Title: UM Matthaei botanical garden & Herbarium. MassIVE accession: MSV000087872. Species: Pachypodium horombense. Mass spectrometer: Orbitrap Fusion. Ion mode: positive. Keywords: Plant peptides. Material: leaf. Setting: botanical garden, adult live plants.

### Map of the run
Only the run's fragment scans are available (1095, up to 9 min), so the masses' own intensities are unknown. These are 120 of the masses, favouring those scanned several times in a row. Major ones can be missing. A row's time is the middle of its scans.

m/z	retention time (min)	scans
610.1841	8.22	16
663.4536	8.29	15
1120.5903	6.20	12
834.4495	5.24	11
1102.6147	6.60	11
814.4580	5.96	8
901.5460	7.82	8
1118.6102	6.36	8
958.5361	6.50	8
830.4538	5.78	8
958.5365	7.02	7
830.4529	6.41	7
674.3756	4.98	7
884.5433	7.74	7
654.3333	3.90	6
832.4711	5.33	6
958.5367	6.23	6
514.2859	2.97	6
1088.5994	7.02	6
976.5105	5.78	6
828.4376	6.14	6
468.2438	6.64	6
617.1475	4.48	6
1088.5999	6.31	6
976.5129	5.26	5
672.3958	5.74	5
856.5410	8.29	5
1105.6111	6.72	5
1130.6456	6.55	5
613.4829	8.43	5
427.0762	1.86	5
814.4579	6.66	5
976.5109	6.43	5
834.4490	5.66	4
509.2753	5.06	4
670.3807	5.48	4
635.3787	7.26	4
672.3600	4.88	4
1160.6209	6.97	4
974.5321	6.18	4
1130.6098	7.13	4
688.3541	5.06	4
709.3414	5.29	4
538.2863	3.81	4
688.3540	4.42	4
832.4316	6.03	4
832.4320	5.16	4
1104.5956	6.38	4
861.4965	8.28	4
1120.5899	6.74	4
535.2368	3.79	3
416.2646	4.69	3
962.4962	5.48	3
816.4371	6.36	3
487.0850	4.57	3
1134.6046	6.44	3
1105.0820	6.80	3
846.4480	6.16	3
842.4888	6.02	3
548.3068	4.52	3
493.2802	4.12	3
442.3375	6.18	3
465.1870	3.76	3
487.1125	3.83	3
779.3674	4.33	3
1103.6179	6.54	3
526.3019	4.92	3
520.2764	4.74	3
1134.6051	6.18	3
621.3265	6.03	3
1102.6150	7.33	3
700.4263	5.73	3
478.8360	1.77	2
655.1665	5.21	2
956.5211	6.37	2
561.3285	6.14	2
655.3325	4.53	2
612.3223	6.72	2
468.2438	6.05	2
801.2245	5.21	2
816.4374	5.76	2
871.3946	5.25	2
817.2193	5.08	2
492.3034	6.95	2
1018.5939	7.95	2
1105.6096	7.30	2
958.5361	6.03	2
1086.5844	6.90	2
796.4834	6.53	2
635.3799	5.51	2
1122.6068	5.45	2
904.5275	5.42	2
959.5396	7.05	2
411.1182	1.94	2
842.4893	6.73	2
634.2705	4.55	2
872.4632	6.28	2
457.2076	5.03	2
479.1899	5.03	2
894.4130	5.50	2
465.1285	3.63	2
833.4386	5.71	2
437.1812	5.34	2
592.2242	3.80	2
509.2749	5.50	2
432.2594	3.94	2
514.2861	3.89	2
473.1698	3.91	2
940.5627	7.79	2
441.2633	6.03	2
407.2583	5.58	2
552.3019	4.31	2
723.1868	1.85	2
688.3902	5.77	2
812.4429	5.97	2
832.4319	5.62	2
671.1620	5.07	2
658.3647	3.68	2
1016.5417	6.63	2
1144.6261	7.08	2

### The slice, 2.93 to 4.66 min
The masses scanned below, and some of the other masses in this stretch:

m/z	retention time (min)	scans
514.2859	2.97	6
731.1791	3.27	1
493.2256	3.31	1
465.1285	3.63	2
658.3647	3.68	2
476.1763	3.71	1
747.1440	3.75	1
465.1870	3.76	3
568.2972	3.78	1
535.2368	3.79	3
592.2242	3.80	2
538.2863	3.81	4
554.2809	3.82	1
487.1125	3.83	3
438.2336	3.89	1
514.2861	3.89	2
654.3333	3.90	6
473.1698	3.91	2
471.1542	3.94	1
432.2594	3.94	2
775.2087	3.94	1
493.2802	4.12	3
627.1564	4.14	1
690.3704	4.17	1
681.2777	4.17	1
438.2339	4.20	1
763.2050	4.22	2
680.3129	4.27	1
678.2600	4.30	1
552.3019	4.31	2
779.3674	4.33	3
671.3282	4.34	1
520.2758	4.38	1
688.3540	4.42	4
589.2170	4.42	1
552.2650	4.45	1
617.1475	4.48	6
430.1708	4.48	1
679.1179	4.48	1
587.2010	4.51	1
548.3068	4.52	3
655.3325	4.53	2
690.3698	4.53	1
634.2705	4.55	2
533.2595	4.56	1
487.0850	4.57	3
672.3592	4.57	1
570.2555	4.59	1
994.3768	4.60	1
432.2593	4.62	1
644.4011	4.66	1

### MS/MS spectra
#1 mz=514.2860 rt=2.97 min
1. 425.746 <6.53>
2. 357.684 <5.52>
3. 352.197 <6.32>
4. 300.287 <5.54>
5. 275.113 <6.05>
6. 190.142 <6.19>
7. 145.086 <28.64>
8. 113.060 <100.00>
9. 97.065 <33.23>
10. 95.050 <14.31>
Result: C22H44NO12+; most likely C22H40O12 as [M+NH4]+. No structure assigned.
Annotated peaks:
m/z 95.050 C6H7O+
m/z 97.065 C6H9O+
m/z 113.060 C6H9O2+
m/z 145.086 C7H13O3+
m/z 275.113 C12H19O7+
m/z 352.197 C15H30NO8+

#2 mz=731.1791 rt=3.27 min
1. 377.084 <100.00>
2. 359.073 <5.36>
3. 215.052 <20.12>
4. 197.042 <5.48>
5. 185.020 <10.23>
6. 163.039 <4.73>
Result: Ion formula C32H36NaO18+; adduct and structure open.
Annotated peaks:
m/z 163.039 C9H7O3+
m/z 197.042 C7H10NaO5+
m/z 215.052 C7H12NaO6+
m/z 359.073 C16H16NaO8+
m/z 377.084 C16H18NaO9+

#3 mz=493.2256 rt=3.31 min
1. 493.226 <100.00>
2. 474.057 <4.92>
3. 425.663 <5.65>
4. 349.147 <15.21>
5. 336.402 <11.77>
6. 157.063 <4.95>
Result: Tentative composition C20H38NaO12+.

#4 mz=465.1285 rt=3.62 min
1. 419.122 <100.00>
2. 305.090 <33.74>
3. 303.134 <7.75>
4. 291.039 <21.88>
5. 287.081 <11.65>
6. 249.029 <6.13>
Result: Reads as metal adduct ion.

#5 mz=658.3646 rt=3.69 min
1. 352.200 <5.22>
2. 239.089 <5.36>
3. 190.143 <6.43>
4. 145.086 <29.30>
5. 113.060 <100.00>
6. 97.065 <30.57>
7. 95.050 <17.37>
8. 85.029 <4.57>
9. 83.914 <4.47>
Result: By mass alone: 113.060 C6H9O2+, 97.065 C6H9O+, 95.050 C6H7O+.

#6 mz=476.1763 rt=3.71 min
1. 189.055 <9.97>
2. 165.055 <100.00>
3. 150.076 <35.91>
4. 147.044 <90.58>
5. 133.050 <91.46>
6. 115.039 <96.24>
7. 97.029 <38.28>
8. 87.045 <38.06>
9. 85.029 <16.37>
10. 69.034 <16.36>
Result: Ion formula C20H30NO12+; adduct and structure open.
Annotated peaks:
m/z 69.034 C4H5O+
m/z 85.029 C4H5O2+
m/z 87.045 C4H7O2+
m/z 97.029 C5H5O2+
m/z 115.039 C5H7O3+
m/z 133.050 C5H9O4+
m/z 147.044 C9H7O2+
m/z 150.076 C5H12NO4+
m/z 165.055 C9H9O3+
m/z 189.055 C11H9O3+

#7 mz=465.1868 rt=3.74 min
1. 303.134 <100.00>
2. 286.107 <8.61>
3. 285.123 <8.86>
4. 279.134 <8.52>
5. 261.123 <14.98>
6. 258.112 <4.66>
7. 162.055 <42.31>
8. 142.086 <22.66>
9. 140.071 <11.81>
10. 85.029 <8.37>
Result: C22H29N2O9+; most likely C22H28N2O9 as [M+H]+. No structure assigned. A better scan would help confirm this.
Annotated peaks:
m/z 85.029 C4H5O2+
m/z 140.071 C7H10NO2+
m/z 142.086 C7H12NO2+
m/z 162.055 C9H8NO2+
m/z 258.112 C15H16NO3+
m/z 261.123 C14H17N2O3+
m/z 279.134 C14H19N2O4+
m/z 285.123 C16H17N2O3+
m/z 286.107 C16H16NO4+
m/z 303.134 C16H19N2O4+

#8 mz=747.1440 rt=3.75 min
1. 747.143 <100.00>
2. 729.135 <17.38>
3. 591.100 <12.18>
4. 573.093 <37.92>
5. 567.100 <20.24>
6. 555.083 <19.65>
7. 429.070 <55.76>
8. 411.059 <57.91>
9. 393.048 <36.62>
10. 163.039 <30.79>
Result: Mass differences fit H2O to 729.135. Candidate ion formulas, none certain: C22H39N2O22S2+ 0.24.

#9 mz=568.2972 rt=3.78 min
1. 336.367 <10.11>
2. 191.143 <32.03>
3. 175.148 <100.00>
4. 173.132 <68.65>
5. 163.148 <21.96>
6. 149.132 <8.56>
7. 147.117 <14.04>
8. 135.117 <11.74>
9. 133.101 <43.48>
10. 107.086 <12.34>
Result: C25H46NO13+; most likely C25H42O13 as [M+NH4]+. No structure assigned.
Annotated peaks:
m/z 107.086 C8H11+
m/z 133.101 C10H13+
m/z 135.117 C10H15+
m/z 147.117 C11H15+
m/z 149.132 C11H17+
m/z 163.148 C12H19+
m/z 173.132 C13H17+
m/z 175.148 C13H19+
m/z 191.143 C13H19O+

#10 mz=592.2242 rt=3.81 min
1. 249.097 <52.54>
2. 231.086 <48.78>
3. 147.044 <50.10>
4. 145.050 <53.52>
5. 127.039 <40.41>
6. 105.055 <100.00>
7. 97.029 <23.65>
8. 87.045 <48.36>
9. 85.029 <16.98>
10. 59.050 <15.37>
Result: Formula only (level 4): C25H34O15, [M+NH4]+.
Annotated peaks:
m/z 59.050 C3H7O+
m/z 85.029 C4H5O2+
m/z 87.045 C4H7O2+
m/z 97.029 C5H5O2+
m/z 105.055 C4H9O3+
m/z 127.039 C6H7O3+
m/z 145.050 C6H9O4+
m/z 147.044 C9H7O2+
m/z 231.086 C10H15O6+
m/z 249.097 C10H17O7+

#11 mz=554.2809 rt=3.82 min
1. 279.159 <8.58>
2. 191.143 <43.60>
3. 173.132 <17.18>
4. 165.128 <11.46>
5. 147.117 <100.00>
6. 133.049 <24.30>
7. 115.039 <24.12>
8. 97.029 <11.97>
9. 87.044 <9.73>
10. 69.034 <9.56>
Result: Tentative composition C24H44NO13+.
Annotated peaks:
m/z 69.034 C4H5O+
m/z 87.044 C4H7O2+
m/z 97.029 C5H5O2+
m/z 115.039 C5H7O3+
m/z 133.049 C5H9O4+
m/z 147.117 C11H15+
m/z 165.128 C11H17O+
m/z 173.132 C13H17+
m/z 191.143 C13H19O+
m/z 279.159 C16H23O4+

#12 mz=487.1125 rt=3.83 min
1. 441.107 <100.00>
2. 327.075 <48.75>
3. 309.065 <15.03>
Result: Reads as metal adduct ion.

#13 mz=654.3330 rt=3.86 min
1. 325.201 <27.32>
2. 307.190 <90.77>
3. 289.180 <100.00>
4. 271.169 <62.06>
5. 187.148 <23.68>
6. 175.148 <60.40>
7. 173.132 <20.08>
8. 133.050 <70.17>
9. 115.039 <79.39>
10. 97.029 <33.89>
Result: C29H52NO15+; most likely C29H48O15 as [M+NH4]+. No structure assigned.
Annotated peaks:
m/z 97.029 C5H5O2+
m/z 115.039 C5H7O3+
m/z 133.050 C5H9O4+
m/z 173.132 C13H17+
m/z 175.148 C13H19+
m/z 187.148 C14H19+
m/z 271.169 C18H23O2+
m/z 289.180 C18H25O3+
m/z 307.190 C18H27O4+
m/z 325.201 C18H29O5+

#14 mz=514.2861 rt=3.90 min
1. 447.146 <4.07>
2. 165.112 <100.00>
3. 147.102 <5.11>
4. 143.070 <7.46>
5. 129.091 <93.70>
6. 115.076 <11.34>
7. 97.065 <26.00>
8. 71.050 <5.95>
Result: Candidate ion formulas, none certain: C22H44NO12+ 0.84. If right, neutral C22H40O12, [M+NH4]+. Assuming C22H44NO12+: fragments: 165.112 C7H17O4+, 147.102 C7H15O3+, 143.070 C7H11O3+, 129.091 C7H13O2+, 115.076 C6H11O2+, 97.065 C6H9O+, 71.050 C4H7O+.

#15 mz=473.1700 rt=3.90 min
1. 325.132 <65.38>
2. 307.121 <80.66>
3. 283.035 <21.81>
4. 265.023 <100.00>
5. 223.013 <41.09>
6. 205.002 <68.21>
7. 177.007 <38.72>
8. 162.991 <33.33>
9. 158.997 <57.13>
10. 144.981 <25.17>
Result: Candidate ion formulas, none certain: C18H35O10P2+ 0.22.

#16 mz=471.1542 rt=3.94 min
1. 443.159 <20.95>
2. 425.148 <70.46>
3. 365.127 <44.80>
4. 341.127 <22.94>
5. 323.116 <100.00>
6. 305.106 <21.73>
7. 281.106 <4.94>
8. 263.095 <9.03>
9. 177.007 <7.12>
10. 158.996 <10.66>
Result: Mass differences fit CO to 443.159, CH2O2 to 425.148.

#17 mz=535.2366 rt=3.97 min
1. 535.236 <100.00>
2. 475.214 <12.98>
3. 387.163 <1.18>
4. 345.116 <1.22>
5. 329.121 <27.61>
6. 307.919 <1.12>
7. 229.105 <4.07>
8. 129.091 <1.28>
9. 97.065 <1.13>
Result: Tentative composition C22H40NaO13+.
Annotated peaks:
m/z 97.065 C6H9O+
m/z 129.091 C7H13O2+
m/z 229.105 C9H18NaO5+
m/z 329.121 C13H22NaO8+
m/z 345.116 C13H22NaO9+
m/z 387.163 C16H28NaO9+
m/z 475.214 C20H36NaO11+ (C2H4O2 lost)
m/z 535.236 C22H40NaO13+ (precursor)

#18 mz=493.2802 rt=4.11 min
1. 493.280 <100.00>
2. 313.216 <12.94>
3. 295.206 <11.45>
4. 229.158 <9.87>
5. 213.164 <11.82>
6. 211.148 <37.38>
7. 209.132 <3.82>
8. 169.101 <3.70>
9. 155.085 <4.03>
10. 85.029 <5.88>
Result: Mass differences fit C6H12O6 to 313.216. Candidate ion formulas, none certain: C27H41O8+ 0.78. Assuming C27H41O8+: peaks explained: 313.216 C21H29O2+, 295.206 C21H27O+, 229.158 C16H21O+, 213.164 C16H21+, 211.148 C16H19+, 209.132 C16H17+, 169.101 C13H13+, 155.085 C12H11+, 85.029 C4H5O2+.

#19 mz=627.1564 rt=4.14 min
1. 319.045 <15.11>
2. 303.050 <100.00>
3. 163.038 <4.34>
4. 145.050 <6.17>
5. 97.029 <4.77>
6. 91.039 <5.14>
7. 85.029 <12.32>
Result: C27H31O17+; most likely C27H30O17 as [M+H]+. No structure assigned.
Annotated peaks:
m/z 85.029 C4H5O2+
m/z 91.039 C3H7O3+
m/z 97.029 C5H5O2+
m/z 145.050 C6H9O4+
m/z 163.038 C9H7O3+
m/z 303.050 C15H11O7+
m/z 319.045 C15H11O8+

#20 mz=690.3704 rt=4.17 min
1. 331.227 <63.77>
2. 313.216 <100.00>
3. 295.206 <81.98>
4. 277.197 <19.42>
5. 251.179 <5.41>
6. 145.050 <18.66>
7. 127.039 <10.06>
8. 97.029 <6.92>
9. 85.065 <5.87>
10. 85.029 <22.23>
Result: C33H56NO14+; most likely C33H52O14 as [M+NH4]+. No structure assigned.
Annotated peaks:
m/z 85.029 C4H5O2+
m/z 85.065 C5H9O+
m/z 97.029 C5H5O2+
m/z 127.039 C6H7O3+
m/z 145.050 C6H9O4+
m/z 251.179 C19H23+
m/z 277.197 C21H25+
m/z 295.206 C21H27O+
m/z 313.216 C21H29O2+
m/z 331.227 C21H31O3+

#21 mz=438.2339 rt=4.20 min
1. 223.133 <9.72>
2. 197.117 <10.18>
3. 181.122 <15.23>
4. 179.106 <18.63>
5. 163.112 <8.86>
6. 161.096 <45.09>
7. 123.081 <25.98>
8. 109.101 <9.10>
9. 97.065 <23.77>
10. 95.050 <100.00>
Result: Tentative composition C19H36NO10+. This ion alone may not settle the call.
Annotated peaks:
m/z 95.050 C6H7O+
m/z 97.065 C6H9O+
m/z 109.101 C8H13+
m/z 123.081 C8H11O+
m/z 161.096 C11H13O+
m/z 163.112 C11H15O+
m/z 179.106 C11H15O2+
m/z 181.122 C11H17O2+
m/z 197.117 C11H17O3+
m/z 223.133 C13H19O3+

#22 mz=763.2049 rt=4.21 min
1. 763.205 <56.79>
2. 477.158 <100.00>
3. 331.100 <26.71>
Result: [M+Na]+ of C33H40O19: Clitorin, CC1OC(OCC2OC(Oc3c(-c4ccc(O)cc4)oc4cc(O)cc(O)c4c3=O)C(OC3OC(C)C(O)C(O)C3O)C(O)C2O)C(O)C(O)C1O, or an isomer much like it.
Annotated peaks:
m/z 331.100 C12H20NaO9+
m/z 477.158 C18H30NaO13+
m/z 763.205 C33H40NaO19+ (precursor)
Structure candidates for C33H40O19 [M+Na]+, most likely first:
Clitorin, CC1OC(OCC2OC(Oc3c(-c4ccc(O)cc4)oc4cc(O)cc(O)c4c3=O)C(OC3OC(C)C(O)C(O)C3O)C(O)C2O)C(O)C(O)C1O: 22%
CC1OC(OCC2OC(Oc3c(-c4ccc(O)cc4)oc4cc(O)cc(O)c4c3=O)C(O)C(OC3OC(C)C(O)C(O)C3O)C2O)C(O)C(O)C1O: 9%
other: 69%

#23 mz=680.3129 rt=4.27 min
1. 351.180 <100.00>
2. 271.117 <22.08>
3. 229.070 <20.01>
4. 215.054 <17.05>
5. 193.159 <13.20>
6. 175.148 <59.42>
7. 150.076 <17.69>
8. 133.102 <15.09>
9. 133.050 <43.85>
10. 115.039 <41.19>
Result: C30H50NO16+; most likely C30H46O16 as [M+NH4]+. No structure assigned.
Annotated peaks:
m/z 115.039 C5H7O3+
m/z 133.050 C5H9O4+
m/z 133.102 C10H13+
m/z 150.076 C5H12NO4+
m/z 175.148 C13H19+
m/z 193.159 C13H21O+
m/z 215.054 C9H11O6+
m/z 229.070 C10H13O6+
m/z 271.117 C13H19O6+
m/z 351.180 C19H27O6+

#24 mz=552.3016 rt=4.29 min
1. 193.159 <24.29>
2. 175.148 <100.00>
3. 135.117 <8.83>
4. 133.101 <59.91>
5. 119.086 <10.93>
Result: C25H46NO12+; most likely C25H42O12 as [M+NH4]+. No structure assigned.
Annotated peaks:
m/z 119.086 C9H11+
m/z 133.101 C10H13+
m/z 135.117 C10H15+
m/z 175.148 C13H19+
m/z 193.159 C13H21O+
Structure candidates for C25H42O12 [M+NH4]+, most likely first:
CC1=C(C=CC(C)OC2OC(CO)C(O)C(O)C2O)C(C)(C)CC(OC2OC(CO)C(O)C(O)C2O)C1: 23%
3-hydroxy-beta-ionol 3-[glucosyl-(1->6)-glucoside], CC1=C(C=CC(C)O)C(C)(C)CC(OC2OC(COC3OC(CO)C(O)C(O)C3O)C(O)C(O)C2O)C1: 6%
other: 71%

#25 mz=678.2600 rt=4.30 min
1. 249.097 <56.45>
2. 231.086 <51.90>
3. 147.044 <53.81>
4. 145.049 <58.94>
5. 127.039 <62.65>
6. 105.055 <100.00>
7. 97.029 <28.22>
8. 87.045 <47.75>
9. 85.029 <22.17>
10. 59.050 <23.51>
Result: Tentative composition C29H44NO17+.
Annotated peaks:
m/z 59.050 C3H7O+
m/z 85.029 C4H5O2+
m/z 87.045 C4H7O2+
m/z 97.029 C5H5O2+
m/z 105.055 C4H9O3+
m/z 127.039 C6H7O3+
m/z 145.049 C6H9O4+
m/z 147.044 C9H7O2+
m/z 231.086 C10H15O6+
m/z 249.097 C10H17O7+

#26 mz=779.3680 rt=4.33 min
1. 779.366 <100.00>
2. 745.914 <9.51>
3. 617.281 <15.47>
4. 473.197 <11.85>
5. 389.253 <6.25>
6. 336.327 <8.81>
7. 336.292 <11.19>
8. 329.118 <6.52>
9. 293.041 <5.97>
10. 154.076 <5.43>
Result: Tentative composition C34H60NaO18+.
Annotated peaks:
m/z 329.118 C22H17O3+
m/z 617.281 C27H46NaO14+
m/z 779.366 C34H60NaO18+ (precursor)
Structure candidates for C34H60O18 [M+Na]+, most likely first:
Nonioside G, CCCCCCCC(=O)OCC1OC(OC2C(OC(=O)CCCCCCC)OC(COC3OC(CO)C(O)C(O)C3O)C(O)C2O)C(O)C(O)C1O: 23%
other: 77%

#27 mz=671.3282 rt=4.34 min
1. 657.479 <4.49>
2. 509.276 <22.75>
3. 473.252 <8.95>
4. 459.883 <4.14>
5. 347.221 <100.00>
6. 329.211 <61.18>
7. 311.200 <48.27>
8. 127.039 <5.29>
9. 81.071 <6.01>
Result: Ion formula C33H51O14+; adduct and structure open.
Annotated peaks:
m/z 81.071 C6H9+
m/z 127.039 C6H7O3+
m/z 311.200 C21H27O2+
m/z 329.211 C21H29O3+
m/z 347.221 C21H31O4+
m/z 473.252 C27H37O7+
m/z 509.276 C27H41O9+

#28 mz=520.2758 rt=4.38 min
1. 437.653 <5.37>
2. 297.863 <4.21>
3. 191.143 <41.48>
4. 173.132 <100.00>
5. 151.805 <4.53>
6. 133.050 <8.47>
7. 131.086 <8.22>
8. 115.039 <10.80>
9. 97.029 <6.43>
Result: C24H42NO11+; most likely C24H38O11 as [M+NH4]+. No structure assigned. Class: Fatty Acyls.
Annotated peaks:
m/z 97.029 C5H5O2+
m/z 115.039 C5H7O3+
m/z 131.086 C10H11+
m/z 133.050 C5H9O4+
m/z 173.132 C13H17+
m/z 191.143 C13H19O+

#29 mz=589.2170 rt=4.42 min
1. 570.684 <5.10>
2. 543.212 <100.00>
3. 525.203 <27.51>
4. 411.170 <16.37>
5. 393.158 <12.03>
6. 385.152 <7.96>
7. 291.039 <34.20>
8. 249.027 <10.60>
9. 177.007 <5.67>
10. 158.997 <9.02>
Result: Mass differences fit CH2O2 to 543.212, CH2O2 + H2O to 525.203.

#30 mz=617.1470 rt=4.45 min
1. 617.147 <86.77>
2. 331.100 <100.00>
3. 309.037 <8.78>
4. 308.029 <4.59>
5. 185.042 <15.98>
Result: [M+Na]+ of C27H30O15; probably kaempferol-3-O-rutinoside, CC1OC(OCC2OC(Oc3c(-c4ccc(O)cc4)oc4cc(O)cc(O)c4c3=O)C(O)C(O)C2O)C(O)C(O)C1O or a near isomer.
Annotated peaks:
m/z 185.042 C6H10NaO5+
m/z 309.037 C15H10NaO6+
m/z 331.100 C12H20NaO9+
m/z 617.147 C27H30NaO15+ (precursor)

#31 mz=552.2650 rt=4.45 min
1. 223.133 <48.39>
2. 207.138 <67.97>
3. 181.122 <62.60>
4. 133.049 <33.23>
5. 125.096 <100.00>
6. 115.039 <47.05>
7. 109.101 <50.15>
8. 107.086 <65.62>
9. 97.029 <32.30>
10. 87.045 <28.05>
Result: C24H42NO13+; most likely C24H38O13 as [M+NH4]+. No structure assigned.
Annotated peaks:
m/z 87.045 C4H7O2+
m/z 97.029 C5H5O2+
m/z 107.086 C8H11+
m/z 109.101 C8H13+
m/z 115.039 C5H7O3+
m/z 125.096 C8H13O+
m/z 133.049 C5H9O4+
m/z 181.122 C11H17O2+
m/z 207.138 C13H19O2+
m/z 223.133 C13H19O3+

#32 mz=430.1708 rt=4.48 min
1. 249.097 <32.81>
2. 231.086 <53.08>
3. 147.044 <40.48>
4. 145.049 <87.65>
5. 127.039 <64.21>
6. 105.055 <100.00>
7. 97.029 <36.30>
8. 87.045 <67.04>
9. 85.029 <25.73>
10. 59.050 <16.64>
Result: C19H28NO10+; most likely C19H24O10 as [M+NH4]+. No structure assigned.
Annotated peaks:
m/z 59.050 C3H7O+
m/z 85.029 C4H5O2+
m/z 87.045 C4H7O2+
m/z 97.029 C5H5O2+
m/z 105.055 C4H9O3+
m/z 127.039 C6H7O3+
m/z 145.049 C6H9O4+
m/z 147.044 C9H7O2+
m/z 231.086 C10H15O6+
m/z 249.097 C10H17O7+

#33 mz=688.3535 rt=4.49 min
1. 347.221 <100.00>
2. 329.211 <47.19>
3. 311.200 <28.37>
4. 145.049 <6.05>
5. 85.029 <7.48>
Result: Level 3: related to the [M+NH4]+ ion of Xysmalorin, CC12CCC(OC3OC(CO)C(O)C(O)C3OC3OC(CO)C(O)C(O)C3O)CC1=CCC1C2CCC2(C)C(C3=CC(=O)OC3)CCC12O, with -C2H2 (-26.0157 Da). So [M+NH4]+ of C33H50O14. The formula is firmer than the structure.
Annotated peaks:
m/z 85.029 C4H5O2+
m/z 145.049 C6H9O4+
m/z 311.200 C21H27O2+
m/z 329.211 C21H29O3+
m/z 347.221 C21H31O4+

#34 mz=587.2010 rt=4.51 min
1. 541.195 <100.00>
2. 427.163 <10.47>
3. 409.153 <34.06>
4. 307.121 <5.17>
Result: Mass differences fit CH2O2 to 541.195. Candidate ion formulas, none certain: C32H31N2O9+ 0.33; C23H39O15S+ 0.09.

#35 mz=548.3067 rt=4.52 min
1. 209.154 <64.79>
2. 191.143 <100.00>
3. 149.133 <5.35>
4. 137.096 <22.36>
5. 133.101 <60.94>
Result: C26H46NO11+; most likely C26H42O11 as [M+NH4]+. No structure assigned. Class: Fatty Acyls.
Annotated peaks:
m/z 133.101 C10H13+
m/z 137.096 C9H13O+
m/z 149.133 C11H17+
m/z 191.143 C13H19O+
m/z 209.154 C13H21O2+

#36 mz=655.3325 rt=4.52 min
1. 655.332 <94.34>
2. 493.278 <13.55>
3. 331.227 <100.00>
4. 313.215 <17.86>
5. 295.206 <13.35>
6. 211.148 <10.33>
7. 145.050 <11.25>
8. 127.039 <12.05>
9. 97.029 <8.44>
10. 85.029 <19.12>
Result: Ion formula C33H51O13+; adduct and structure open. Class: Steroids and steroid derivatives.
Annotated peaks:
m/z 85.029 C4H5O2+
m/z 97.029 C5H5O2+
m/z 127.039 C6H7O3+
m/z 145.050 C6H9O4+
m/z 211.148 C16H19+
m/z 295.206 C21H27O+
m/z 313.215 C21H29O2+
m/z 331.227 C21H31O3+
m/z 493.278 C27H41O8+
m/z 655.332 C33H51O13+ (precursor)

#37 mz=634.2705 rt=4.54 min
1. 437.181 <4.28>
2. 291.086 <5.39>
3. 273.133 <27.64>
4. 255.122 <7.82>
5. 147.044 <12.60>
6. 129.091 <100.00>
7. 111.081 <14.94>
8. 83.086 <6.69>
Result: Tentative composition C28H44NO15+. This ion alone may not settle the call.
Annotated peaks:
m/z 83.086 C6H11+
m/z 111.081 C7H11O+
m/z 129.091 C7H13O2+
m/z 147.044 C9H7O2+
m/z 255.122 C13H19O5+
m/z 273.133 C13H21O6+
m/z 291.086 C15H15O6+
m/z 437.181 C22H29O9+

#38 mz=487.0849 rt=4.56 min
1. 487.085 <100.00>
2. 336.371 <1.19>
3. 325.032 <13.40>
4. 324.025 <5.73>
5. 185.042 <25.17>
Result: Tentatively Hyperoside, O=c1c(OC2OC(CO)C(O)C(O)C2O)c(-c2ccc(O)c(O)c2)oc2cc(O)cc(O)c12 or a related isomer (C21H20O12, [M+Na]+).
Annotated peaks:
m/z 185.042 C6H10NaO5+
m/z 324.025 C15H9NaO7+•
m/z 325.032 C15H10NaO7+
m/z 487.085 C21H20NaO12+ (precursor)

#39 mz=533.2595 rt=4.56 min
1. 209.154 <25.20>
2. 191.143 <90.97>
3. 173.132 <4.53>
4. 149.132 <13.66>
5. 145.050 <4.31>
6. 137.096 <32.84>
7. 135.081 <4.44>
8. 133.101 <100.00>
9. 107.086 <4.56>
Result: Tentatively CC1=CC(=O)CC(C)(C)C1C=CC(C)OC1OC(CO)C(O)C(O)C1OC1OC(CO)C(O)C(O)C1O or a related isomer (C25H40O12, [M+H]+).
Annotated peaks:
m/z 107.086 C8H11+
m/z 133.101 C10H13+
m/z 135.081 C9H11O+
m/z 137.096 C9H13O+
m/z 145.050 C6H9O4+
m/z 149.132 C11H17+
m/z 173.132 C13H17+
m/z 191.143 C13H19O+
m/z 209.154 C13H21O2+
Structure candidates for C25H40O12 [M+H]+, most likely first:
CC1=CC(=O)CC(C)(C)C1C=CC(C)OC1OC(CO)C(O)C(O)C1OC1OC(CO)C(O)C(O)C1O: 12%
CC1=CC(=O)CC(C)(C)C1C=CC(C)OC1OC(COC2OC(CO)C(O)C(O)C2O)C(O)C(O)C1O: 11%
other: 77%

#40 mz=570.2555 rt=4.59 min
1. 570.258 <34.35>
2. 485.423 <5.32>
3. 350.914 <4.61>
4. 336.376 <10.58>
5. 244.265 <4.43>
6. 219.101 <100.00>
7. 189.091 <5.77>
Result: Tentative composition C27H40NO12+.
Annotated peaks:
m/z 189.091 C12H13O2+
m/z 219.101 C13H15O3+
m/z 570.258 C27H40NO12+ (precursor)
Structure candidates for C27H36O12 [M+NH4]+, most likely first:
5'-Methoxyisolariciresinol 3alpha-O-beta-glucopyranoside, COc1cc2c(cc1O)C(c1cc(OC)c(O)c(OC)c1)C(COC1OC(CO)C(O)C(O)C1O)C(CO)C2: 14%
COc1cc2c(cc1OC1OC(CO)C(O)C(O)C1O)C(c1cc(OC)c(O)c(OC)c1)C(CO)C(CO)C2: 7%
COc1cc2c(cc1O)C(c1cc(OC)c(O)c(OC)c1)C(CO)C(COC1OC(CO)C(O)C(O)C1O)C2: 5%
other: 74%

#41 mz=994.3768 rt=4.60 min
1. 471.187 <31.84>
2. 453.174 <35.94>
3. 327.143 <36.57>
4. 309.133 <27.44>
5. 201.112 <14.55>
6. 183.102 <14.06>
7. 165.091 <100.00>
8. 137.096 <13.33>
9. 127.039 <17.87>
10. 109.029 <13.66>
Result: By mass alone: 127.039 C6H7O3+, 109.029 C6H5O2+.

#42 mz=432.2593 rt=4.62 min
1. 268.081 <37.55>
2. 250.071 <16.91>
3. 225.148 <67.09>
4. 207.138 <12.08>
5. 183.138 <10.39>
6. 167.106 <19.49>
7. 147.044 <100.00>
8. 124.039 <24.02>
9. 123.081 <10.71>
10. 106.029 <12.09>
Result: Tentative composition C21H38NO8+. A better scan would help confirm this.
Annotated peaks:
m/z 123.081 C8H11O+
m/z 147.044 C9H7O2+
m/z 167.106 C10H15O2+
m/z 183.138 C11H19O2+
m/z 207.138 C13H19O2+
m/z 225.148 C13H21O3+

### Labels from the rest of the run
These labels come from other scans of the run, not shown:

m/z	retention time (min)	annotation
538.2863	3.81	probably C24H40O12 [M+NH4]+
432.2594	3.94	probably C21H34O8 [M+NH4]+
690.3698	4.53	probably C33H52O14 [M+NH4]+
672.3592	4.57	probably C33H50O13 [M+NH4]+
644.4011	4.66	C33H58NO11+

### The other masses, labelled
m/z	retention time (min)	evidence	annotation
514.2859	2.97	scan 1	probably C22H40O12 [M+NH4]+
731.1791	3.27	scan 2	C32H36NaO18+
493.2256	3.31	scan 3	tentatively C20H38NaO12+
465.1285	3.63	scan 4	probably a metal adduct ion
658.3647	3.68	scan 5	unknown
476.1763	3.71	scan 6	C20H30NO12+
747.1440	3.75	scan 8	unknown
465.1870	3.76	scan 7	probably C22H28N2O9 [M+H]+
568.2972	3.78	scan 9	probably C25H42O13 [M+NH4]+
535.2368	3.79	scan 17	tentatively C22H40NaO13+
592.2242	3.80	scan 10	probably C25H34O15 [M+NH4]+
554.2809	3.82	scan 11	tentatively C24H44NO13+
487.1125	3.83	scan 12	probably a metal adduct ion
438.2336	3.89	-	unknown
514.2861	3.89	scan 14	unknown
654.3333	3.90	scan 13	probably C29H48O15 [M+NH4]+
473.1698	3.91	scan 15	unknown
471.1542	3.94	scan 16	unknown
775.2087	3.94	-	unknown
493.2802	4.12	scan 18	unknown
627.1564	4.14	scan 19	probably C27H30O17 [M+H]+
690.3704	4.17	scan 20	probably C33H52O14 [M+NH4]+
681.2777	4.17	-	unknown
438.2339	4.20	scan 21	tentatively C19H36NO10+
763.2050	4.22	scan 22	Clitorin or an isomer, C33H40O19 [M+Na]+
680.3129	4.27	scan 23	probably C30H46O16 [M+NH4]+
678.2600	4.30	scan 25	tentatively C29H44NO17+
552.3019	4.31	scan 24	probably C25H42O12 [M+NH4]+
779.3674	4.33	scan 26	tentatively C34H60NaO18+
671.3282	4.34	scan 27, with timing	probably [M+H]+ of the molecule that gives 688.3540 (C33H50O14)
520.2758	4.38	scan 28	probably C24H38O11 [M+NH4]+
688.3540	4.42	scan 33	probably C33H50O14 [M+NH4]+
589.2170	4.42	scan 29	unknown
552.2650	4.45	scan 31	probably C24H38O13 [M+NH4]+
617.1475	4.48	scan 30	likely kaempferol-3-O-rutinoside or an isomer, C27H30O15 [M+Na]+
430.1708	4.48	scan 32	probably C19H24O10 [M+NH4]+
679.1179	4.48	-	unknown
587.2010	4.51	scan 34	unknown
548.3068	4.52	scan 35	probably C26H42O11 [M+NH4]+
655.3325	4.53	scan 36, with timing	probably [M+H-H2O]+ of the molecule that gives 690.3698 (C33H52O14)
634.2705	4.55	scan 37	tentatively C28H44NO15+
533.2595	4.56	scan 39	tentatively CC1=CC(=O)CC(C)(C)C1C=CC(C)OC1OC(CO)C(O)C(O)C1OC1OC(CO)C(O)C(O)C1O or an isomer, C25H40O12 [M+H]+
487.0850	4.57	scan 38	tentatively Hyperoside or an isomer, C21H20O12 [M+Na]+
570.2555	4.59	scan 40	tentatively C27H40NO12+
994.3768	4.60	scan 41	unknown
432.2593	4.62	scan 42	tentatively C21H38NO8+

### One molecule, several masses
- At 4.42 min, 2 masses probably come from one molecule, C33H50O14: 688.3540 [M+NH4]+ and 671.3282 [M+H]+.
- At 4.53 min, 2 masses probably come from one molecule, C33H52O14: 690.3698 [M+NH4]+ and 655.3325 [M+H-H2O]+.